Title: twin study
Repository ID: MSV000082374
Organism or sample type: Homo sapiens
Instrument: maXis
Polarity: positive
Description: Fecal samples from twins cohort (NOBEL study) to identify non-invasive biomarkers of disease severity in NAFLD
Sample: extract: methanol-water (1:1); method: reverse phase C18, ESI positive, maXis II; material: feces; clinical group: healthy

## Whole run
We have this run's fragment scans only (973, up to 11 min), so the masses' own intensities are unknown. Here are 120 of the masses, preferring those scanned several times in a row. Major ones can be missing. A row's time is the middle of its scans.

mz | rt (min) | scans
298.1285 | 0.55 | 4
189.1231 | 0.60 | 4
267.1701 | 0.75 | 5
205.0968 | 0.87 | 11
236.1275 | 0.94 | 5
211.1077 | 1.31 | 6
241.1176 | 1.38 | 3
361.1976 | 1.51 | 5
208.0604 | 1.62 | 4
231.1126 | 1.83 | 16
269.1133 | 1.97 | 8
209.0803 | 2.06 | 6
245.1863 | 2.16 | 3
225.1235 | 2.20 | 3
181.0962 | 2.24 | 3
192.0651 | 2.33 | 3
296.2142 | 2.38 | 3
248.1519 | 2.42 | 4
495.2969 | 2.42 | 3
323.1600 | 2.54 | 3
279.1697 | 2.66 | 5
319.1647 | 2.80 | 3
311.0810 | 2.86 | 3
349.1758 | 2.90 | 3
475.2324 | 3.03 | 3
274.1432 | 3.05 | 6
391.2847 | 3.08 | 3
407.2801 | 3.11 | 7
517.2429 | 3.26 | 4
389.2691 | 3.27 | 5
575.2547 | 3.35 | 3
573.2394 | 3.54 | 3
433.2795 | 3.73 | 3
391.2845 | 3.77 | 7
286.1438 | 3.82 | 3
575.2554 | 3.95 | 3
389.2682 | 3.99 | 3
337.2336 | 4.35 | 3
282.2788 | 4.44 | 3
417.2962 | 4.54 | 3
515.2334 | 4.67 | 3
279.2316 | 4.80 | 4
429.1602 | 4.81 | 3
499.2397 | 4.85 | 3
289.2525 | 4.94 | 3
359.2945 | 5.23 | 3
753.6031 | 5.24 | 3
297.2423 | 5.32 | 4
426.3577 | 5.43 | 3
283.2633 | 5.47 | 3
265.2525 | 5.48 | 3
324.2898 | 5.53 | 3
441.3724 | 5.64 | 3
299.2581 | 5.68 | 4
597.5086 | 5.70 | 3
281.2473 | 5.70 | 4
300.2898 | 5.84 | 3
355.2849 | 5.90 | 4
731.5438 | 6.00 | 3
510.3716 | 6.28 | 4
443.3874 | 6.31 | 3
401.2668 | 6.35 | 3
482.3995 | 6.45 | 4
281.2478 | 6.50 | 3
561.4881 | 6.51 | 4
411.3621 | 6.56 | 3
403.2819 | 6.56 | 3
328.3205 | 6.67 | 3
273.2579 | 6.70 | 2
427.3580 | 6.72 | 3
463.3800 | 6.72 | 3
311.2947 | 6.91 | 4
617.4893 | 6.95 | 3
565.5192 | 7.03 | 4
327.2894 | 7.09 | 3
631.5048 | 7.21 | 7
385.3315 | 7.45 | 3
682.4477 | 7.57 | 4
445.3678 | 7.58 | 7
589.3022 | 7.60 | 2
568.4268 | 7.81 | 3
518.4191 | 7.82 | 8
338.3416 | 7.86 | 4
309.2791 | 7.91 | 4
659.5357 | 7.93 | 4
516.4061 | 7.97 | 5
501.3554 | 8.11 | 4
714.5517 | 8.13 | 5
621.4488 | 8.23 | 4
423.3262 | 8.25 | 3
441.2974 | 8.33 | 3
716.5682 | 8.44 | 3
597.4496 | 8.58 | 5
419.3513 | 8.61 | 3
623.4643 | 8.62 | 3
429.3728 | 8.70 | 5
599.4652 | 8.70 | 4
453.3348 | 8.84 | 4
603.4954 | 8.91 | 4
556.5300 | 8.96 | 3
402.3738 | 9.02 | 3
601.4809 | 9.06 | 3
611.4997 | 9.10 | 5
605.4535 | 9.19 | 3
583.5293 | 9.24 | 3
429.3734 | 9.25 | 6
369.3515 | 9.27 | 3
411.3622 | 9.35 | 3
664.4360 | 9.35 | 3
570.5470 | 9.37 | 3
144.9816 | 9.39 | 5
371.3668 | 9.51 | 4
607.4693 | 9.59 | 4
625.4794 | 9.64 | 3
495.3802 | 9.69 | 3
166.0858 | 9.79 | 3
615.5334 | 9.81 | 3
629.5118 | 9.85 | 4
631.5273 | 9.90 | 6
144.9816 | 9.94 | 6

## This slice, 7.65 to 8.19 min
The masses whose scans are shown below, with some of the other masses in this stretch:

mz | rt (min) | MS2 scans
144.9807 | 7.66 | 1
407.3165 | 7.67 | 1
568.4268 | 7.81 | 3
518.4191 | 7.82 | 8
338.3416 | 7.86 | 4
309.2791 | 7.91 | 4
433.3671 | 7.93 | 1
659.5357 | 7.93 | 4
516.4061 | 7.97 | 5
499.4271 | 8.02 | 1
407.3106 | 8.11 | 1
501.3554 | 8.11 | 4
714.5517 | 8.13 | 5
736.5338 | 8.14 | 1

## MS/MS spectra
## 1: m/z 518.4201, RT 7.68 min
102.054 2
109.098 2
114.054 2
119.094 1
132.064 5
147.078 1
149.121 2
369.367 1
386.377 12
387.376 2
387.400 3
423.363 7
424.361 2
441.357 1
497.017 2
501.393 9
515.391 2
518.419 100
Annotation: Tentative composition C32H56NO4+.

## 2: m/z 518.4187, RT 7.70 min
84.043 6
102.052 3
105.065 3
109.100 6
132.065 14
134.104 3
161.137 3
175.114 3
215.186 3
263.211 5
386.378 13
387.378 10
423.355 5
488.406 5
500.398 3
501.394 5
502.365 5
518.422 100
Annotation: Mass differences fit CH2O to 488.406. Fragments with one fitting formula: 132.065 C5H10NO3+, 105.065 C3H9N2O2+.

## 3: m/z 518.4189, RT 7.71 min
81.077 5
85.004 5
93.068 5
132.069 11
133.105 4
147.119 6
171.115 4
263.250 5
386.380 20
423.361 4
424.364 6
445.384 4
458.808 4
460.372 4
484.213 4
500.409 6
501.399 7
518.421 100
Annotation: Tentative composition C32H56NO4+. A better scan would help confirm this.

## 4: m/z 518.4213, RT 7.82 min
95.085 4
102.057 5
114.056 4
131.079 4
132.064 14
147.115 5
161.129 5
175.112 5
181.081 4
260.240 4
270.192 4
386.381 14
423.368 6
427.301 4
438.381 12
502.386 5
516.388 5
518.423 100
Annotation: Fragments with one fitting formula: 95.085 C7H11+.

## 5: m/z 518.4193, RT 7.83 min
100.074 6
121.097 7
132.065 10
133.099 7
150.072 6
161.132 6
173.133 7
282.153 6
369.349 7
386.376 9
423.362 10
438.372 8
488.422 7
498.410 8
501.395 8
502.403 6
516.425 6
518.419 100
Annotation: Tentative composition C32H56NO4+.

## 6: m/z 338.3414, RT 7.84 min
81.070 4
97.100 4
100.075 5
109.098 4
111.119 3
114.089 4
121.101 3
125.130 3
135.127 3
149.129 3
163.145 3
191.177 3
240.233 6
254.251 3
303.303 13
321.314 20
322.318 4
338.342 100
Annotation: Mass differences fit NH3 to 321.314, H2O + NH3 to 303.303. Tentative formulas, best first: C22H44NO+ 0.79. If right, neutral C22H43NO, [M+H]+. Assuming C22H44NO+: assigned product ions: 321.314 C22H41O+, 303.303 C22H39+, 121.101 C9H13+, 100.075 C5H10NO+, 97.100 C7H13+, 81.070 C6H9+.

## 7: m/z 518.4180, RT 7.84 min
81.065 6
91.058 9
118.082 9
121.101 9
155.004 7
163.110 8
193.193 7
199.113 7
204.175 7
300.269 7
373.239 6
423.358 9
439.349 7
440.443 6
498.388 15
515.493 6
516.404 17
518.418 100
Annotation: Tentative composition C32H56NO4+. A better scan would help confirm this.

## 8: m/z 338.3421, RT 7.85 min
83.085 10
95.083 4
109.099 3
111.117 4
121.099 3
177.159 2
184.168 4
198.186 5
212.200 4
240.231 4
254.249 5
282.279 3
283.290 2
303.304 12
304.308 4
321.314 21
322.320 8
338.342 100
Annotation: C22H44NO+; most likely C22H43NO as [M+H]+. No structure assigned. Class: Fatty Acyls.
Peaks: 338.342: precursor; 321.314: C22H41O+ (loss of NH3); 303.304: C22H39+ (loss of H2O + NH3); 240.231: C15H30NO+ (loss of C7H14); 212.200: C13H26NO+ (loss of C9H18); 184.168: C11H22NO+ (loss of C11H22); 111.117: C8H15+; 83.085: C6H11+

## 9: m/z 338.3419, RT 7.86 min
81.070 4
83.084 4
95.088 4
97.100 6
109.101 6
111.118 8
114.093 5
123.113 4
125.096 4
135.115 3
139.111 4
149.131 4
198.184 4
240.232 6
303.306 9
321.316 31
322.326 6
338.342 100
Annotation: Composition C22H44NO+; not identified further. A better scan would help confirm this.

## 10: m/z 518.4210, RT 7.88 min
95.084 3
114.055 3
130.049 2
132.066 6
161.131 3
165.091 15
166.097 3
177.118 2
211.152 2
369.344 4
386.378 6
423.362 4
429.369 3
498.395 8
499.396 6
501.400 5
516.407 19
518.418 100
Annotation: Tentative composition C32H56NO4+. A better scan would help confirm this.

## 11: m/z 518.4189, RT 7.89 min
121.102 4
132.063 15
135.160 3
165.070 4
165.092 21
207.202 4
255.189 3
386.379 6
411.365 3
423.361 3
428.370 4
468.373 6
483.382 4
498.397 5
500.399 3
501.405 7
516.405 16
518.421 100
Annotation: Unknown.

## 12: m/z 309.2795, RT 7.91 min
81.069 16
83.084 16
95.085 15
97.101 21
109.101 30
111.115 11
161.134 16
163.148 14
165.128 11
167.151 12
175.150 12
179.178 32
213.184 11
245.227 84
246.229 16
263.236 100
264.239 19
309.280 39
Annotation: C20H37O2+; most likely C20H36O2 as [M+H]+. No structure assigned. Class: Fatty Acyls.
Peaks: 309.280: precursor; 263.236: C18H31O+ (loss of C2H6O); 213.184: C13H25O2+ (loss of C7H12); 179.178: C13H23+ (loss of C7H14O2); 163.148: C12H19+ (loss of C8H18O2); 109.101: C8H13+; 97.101: C7H13+; 95.085: C7H11+; 81.069: C6H9+

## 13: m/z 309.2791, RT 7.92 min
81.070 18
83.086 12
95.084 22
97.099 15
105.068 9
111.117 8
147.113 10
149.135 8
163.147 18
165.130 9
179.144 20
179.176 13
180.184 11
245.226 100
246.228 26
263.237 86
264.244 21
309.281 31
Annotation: Composition C20H37O2+; not identified further. A better scan would help confirm this.

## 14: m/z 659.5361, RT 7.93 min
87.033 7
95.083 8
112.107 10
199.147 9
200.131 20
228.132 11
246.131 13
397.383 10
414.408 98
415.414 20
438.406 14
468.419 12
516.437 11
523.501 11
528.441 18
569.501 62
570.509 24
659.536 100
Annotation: Unknown.

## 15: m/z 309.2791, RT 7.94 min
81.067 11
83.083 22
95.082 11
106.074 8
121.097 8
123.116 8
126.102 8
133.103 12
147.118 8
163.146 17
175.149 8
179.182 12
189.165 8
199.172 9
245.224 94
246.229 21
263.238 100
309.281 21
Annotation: Composition C20H37O2+; not identified further. Much of the strong signal is not assigned to this ion.

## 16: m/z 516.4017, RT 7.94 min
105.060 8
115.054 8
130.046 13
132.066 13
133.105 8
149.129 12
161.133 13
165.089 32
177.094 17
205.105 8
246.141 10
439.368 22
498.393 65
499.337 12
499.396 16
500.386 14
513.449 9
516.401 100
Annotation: Fragments with one fitting formula: 132.066 C5H10NO3+, 115.054 C9H7+.

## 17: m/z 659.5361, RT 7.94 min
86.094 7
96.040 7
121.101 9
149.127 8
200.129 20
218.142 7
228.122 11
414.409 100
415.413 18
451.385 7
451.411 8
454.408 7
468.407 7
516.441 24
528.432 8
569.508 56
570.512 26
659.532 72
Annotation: Fragments with one fitting formula: 121.101 C9H13+.

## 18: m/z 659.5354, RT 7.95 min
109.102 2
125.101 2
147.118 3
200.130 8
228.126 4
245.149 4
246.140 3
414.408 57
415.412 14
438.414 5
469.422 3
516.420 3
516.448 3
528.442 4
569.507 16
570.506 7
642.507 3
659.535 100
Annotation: Tentative composition C40H71N2O5+.
Peaks: 659.535: precursor; 642.507: C40H68NO5+ (loss of NH3); 570.506: C34H68NO5+ (loss of C6H3N); 469.422: C29H57O4+ (loss of C11H14N2O); 414.408: C29H52N+; 245.149: C11H21N2O4+; 200.130: C13H16N2+•

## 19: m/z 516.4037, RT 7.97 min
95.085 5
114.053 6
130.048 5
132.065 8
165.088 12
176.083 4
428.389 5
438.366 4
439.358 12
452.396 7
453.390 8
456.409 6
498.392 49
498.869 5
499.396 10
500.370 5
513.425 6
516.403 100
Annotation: Composition C32H54NO4+; not identified further. A better scan would help confirm this.

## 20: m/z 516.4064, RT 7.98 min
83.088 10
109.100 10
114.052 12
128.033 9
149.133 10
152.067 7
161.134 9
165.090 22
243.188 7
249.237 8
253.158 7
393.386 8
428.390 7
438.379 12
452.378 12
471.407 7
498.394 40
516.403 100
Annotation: Tentative composition C32H54NO4+. A better scan would help confirm this.

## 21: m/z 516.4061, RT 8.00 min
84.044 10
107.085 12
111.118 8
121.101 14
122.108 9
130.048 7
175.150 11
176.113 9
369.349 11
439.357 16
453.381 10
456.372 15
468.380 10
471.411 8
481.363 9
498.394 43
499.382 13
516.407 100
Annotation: Mass differences fit H2O to 498.394. Fragments with one fitting formula: 121.101 C9H13+, 107.085 C8H11+, 84.044 C4H6NO+. Possible markers: 84.044 (glutamate or glutamine fragment).

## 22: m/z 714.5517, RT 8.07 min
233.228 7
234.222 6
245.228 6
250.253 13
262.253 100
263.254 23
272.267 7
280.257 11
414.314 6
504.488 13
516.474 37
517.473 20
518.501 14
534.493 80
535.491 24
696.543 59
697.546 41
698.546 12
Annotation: Tentatively the lipid HexCer 34:2;O3 (C40H75NO9, [M+H]+).
Peaks: 697.546: C40H75NO8+•; 517.473: C38H61+; 516.474: C34H62NO2+ (loss of C6H14O7); 262.253: C18H32N+; 250.253: C17H32N+

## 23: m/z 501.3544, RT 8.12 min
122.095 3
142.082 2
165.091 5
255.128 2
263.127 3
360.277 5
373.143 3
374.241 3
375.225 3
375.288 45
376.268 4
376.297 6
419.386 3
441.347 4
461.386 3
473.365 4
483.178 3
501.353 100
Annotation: Tentative composition C29H50NaO5+. This ion alone may not settle the call.
Peaks: 501.353: precursor; 375.288: C24H39O3+ (loss of C5H11NaO2); 263.127: C15H19O4+

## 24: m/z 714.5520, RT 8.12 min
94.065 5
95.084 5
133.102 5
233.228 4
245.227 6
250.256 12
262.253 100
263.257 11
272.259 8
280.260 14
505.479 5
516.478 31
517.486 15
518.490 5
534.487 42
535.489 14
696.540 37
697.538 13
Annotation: Tentatively the lipid HexCer 34:2;O3 (C40H75NO9, [M+H]+). A better scan would help confirm this.
Peaks: 696.540: C40H74NO8+ (loss of H2O); 534.487: C34H64NO3+ (loss of C6H12O6); 262.253: C18H32N+; 95.084: C7H11+; 94.065: C6H8N+

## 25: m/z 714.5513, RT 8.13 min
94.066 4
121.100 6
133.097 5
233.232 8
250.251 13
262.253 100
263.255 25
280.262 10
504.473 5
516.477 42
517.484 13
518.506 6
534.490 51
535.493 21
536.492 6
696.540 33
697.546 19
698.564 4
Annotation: Composition C40H76NO9+; not identified further.

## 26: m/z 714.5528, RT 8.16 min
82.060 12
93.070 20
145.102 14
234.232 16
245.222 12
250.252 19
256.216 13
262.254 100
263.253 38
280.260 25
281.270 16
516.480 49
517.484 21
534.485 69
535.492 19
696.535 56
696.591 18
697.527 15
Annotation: Tentative composition C40H76NO9+.

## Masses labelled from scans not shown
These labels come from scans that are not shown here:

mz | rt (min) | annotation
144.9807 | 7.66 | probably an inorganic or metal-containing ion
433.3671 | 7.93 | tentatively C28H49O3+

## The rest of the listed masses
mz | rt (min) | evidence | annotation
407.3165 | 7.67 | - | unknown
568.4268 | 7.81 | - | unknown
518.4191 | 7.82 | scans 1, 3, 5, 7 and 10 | tentatively C32H56NO4+
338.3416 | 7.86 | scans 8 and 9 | probably C22H43NO [M+H]+
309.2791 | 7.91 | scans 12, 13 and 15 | probably C20H36O2 [M+H]+
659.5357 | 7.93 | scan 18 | tentatively C40H71N2O5+
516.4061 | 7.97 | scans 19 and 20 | probably C32H54NO4+
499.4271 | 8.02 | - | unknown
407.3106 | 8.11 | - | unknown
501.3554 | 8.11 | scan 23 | tentatively C29H50NaO5+
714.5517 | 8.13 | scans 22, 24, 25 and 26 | tentatively HexCer 34:2;O3, C40H75NO9 [M+H]+
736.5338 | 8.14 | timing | probably [M+Na]+ of the molecule that gives 714.5517 (tentatively HexCer 34:2;O3)

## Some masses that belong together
- At 8.13 min, 2 masses probably come from one molecule, tentatively HexCer 34:2;O3 (C40H75NO9): 714.5517 [M+H]+ and 736.5338 [M+Na]+.